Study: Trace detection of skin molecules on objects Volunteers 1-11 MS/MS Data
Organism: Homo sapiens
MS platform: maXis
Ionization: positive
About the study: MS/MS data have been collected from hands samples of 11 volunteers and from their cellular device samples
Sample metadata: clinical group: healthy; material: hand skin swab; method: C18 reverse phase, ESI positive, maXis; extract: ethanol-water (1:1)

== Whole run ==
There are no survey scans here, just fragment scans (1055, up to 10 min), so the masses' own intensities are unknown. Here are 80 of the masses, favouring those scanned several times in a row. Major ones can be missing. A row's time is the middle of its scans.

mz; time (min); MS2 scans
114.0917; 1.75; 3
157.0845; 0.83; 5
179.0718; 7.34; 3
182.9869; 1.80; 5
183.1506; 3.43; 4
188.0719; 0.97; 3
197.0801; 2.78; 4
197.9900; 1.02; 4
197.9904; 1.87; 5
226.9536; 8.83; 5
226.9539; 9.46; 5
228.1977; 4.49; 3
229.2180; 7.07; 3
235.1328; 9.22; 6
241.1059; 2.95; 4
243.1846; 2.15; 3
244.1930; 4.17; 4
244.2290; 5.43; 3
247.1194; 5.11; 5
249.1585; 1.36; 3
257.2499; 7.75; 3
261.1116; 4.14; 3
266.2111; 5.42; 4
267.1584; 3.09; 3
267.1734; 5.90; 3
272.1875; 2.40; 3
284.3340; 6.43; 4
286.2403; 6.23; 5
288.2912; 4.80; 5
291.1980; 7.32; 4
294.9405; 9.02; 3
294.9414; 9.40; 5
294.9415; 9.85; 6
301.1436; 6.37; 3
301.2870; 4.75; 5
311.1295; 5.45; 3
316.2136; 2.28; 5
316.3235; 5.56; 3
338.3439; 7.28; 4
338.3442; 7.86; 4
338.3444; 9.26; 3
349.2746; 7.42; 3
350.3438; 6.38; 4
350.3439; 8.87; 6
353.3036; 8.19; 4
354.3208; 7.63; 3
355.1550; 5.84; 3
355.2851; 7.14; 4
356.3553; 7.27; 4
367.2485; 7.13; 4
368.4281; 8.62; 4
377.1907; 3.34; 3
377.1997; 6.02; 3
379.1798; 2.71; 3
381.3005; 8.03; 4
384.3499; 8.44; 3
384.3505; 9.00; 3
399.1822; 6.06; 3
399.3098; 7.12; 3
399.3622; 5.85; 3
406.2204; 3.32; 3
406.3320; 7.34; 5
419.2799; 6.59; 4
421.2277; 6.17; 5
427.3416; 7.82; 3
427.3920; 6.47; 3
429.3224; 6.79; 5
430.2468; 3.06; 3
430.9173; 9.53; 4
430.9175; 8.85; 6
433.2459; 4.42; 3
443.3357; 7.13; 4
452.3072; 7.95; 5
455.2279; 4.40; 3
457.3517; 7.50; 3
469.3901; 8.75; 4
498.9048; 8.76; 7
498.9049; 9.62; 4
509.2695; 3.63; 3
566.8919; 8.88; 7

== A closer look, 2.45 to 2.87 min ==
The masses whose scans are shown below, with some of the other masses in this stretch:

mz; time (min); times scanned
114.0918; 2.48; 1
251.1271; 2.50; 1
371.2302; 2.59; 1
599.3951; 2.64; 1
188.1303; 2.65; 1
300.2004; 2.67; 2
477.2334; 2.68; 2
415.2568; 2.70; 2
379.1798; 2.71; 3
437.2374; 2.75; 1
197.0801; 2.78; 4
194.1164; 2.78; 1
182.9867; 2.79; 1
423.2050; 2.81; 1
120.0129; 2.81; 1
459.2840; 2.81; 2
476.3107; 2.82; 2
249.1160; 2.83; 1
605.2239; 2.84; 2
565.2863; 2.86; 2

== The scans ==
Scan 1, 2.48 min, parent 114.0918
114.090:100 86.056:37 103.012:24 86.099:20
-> Ion formula probably C6H12NO+.

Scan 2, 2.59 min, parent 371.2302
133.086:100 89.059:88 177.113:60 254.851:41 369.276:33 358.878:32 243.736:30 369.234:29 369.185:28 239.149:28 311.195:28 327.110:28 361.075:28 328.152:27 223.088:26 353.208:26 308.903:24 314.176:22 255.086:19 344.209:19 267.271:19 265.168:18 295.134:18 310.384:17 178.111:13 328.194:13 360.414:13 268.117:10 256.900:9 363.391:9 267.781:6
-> No annotation.

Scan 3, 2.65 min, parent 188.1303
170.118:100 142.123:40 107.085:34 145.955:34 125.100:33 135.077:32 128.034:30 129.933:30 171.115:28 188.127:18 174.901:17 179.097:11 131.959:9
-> C9H18NO3+; most likely C9H17NO3 as [M+H]+. No structure assigned. Much of the strong signal is not assigned to this ion.

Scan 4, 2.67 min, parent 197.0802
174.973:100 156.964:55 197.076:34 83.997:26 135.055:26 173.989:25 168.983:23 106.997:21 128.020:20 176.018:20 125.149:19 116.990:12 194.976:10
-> Ion formula probably C8H14NaO4+. This ion alone may not settle the call. Much of the strong signal is not assigned to this ion.

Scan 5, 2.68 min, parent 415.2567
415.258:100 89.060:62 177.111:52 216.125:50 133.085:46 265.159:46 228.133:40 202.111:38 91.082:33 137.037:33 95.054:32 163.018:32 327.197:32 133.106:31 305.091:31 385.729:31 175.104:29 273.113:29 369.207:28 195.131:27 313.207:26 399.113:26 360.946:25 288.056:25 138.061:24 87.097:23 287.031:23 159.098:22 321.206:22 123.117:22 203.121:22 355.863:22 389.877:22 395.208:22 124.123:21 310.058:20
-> Not annotated.

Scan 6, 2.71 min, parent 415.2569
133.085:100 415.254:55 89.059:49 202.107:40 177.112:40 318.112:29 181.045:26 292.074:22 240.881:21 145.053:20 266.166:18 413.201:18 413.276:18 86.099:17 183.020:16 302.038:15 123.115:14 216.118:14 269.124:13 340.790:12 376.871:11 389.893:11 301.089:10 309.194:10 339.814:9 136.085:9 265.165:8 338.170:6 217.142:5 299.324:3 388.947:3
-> Ion formula probably C18H39O10+. Much of the strong signal is not assigned to this ion.

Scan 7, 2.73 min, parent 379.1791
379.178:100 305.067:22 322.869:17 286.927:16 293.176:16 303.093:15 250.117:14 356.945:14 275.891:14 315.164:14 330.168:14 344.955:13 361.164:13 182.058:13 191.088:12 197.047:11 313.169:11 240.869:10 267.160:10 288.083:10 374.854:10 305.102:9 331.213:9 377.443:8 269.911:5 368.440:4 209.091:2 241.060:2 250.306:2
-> Mass differences fit H2O to 361.164, C3H2O3 to 293.176.

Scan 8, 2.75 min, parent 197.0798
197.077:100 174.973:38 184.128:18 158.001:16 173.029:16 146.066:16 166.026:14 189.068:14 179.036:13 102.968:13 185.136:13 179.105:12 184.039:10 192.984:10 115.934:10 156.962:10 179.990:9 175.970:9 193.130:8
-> Composition C8H14NaO4+; not identified further. This ion alone may not settle the call. Much of the strong signal is not assigned to this ion.

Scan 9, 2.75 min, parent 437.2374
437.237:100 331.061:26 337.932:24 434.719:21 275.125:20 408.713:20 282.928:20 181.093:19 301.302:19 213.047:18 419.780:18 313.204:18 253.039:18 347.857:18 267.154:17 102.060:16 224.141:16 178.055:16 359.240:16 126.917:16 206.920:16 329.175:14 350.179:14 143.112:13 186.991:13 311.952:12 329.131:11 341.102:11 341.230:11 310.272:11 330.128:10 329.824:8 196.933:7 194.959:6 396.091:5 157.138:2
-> Ion formula probably C18H38NaO10+. This ion alone may not settle the call. Much of the strong signal is not assigned to this ion.

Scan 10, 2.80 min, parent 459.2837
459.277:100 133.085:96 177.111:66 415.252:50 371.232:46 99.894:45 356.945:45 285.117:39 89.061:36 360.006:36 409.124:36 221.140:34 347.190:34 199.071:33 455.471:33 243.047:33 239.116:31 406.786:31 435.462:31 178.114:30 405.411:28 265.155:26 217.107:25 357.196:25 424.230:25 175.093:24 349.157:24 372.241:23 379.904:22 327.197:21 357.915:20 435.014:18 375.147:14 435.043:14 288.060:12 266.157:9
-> [M+H]+ of C20H42O11, probably decaethylene glycol, OCCOCCOCCOCCOCCOCCOCCOCCOCCOCCO. Much of the strong signal is not assigned to this ion.

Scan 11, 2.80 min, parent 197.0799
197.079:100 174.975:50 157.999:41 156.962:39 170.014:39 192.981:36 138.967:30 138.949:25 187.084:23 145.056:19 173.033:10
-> Composition C8H14NaO4+; not identified further. This ion alone may not settle the call. Much of the strong signal is not assigned to this ion.

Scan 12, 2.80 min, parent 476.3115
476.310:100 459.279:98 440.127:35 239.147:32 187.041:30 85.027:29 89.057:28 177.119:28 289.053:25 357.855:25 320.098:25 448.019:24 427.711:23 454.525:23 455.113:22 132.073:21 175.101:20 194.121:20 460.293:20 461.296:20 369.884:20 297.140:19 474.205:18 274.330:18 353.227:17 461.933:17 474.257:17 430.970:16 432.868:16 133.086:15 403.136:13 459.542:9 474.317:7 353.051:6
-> Appears at about the same time as scan 10, and the two masses fit one molecule, C20H42O11, as [M+H]+ there and [M+NH4]+ here. So this ion is probably C20H46NO11+.

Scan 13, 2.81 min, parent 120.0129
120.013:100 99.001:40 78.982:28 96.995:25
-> Ion formula probably C3H6NO2S+. This scan alone may not settle the call.

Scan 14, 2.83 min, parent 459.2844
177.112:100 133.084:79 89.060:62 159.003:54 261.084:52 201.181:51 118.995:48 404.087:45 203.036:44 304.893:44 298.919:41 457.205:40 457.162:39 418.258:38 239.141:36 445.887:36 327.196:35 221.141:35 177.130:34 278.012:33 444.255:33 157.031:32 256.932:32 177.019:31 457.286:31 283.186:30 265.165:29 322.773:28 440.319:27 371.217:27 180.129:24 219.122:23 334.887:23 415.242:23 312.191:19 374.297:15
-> Ion formula probably C20H43O11+. Much of the strong signal is not assigned to this ion.

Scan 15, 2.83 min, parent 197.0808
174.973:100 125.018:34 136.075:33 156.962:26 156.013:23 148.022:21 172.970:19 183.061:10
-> Composition C8H14NaO4+; not identified further. This ion alone may not settle the call. Much of the strong signal is not assigned to this ion.

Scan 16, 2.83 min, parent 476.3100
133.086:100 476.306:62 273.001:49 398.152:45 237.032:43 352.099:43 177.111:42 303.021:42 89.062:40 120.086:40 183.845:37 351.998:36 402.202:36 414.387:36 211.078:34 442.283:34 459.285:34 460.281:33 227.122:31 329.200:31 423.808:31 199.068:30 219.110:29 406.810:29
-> Elutes with scan 10, and together they fit one molecule, C20H42O11, as [M+H]+ there and [M+NH4]+ here. That would make the ion C20H46NO11+.

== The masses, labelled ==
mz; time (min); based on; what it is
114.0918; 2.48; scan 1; tentatively C6H12NO+
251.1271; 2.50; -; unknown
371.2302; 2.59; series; likely an ethoxylated polymer, in a series with steps of C2H4O
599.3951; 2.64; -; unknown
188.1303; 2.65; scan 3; probably C9H17NO3 [M+H]+ (the spectrum may be mixed)
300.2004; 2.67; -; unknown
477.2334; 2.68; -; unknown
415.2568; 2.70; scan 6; tentatively C18H39O10+ (the spectrum may be mixed), in a PEG-type series, so probably a contaminant
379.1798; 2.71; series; likely an ethoxylated polymer, in a series with steps of C2H4O
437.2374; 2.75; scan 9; tentatively C18H38NaO10+ (the spectrum may be mixed)
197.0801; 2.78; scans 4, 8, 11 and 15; tentatively C8H14NaO4+ (the spectrum may be mixed)
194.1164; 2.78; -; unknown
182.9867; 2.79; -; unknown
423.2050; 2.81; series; likely an ethoxylated polymer, in a series with steps of C2H4O
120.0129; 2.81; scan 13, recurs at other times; tentatively C3H6NO2S+ (perhaps background, or a peak's tail)
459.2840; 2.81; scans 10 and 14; likely decaethylene glycol, C20H42O11 [M+H]+ (the spectrum may be mixed), usually a lab contaminant
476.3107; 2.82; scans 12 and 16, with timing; probably [M+NH4]+ of the molecule that gives 459.2840 (likely decaethylene glycol), usually a lab contaminant
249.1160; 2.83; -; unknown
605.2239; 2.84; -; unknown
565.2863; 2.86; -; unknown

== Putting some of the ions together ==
- At 2.81 min, 2 masses probably come from one molecule, likely decaethylene glycol (C20H42O11), usually a lab contaminant: 459.2840 [M+H]+ and 476.3107 [M+NH4]+.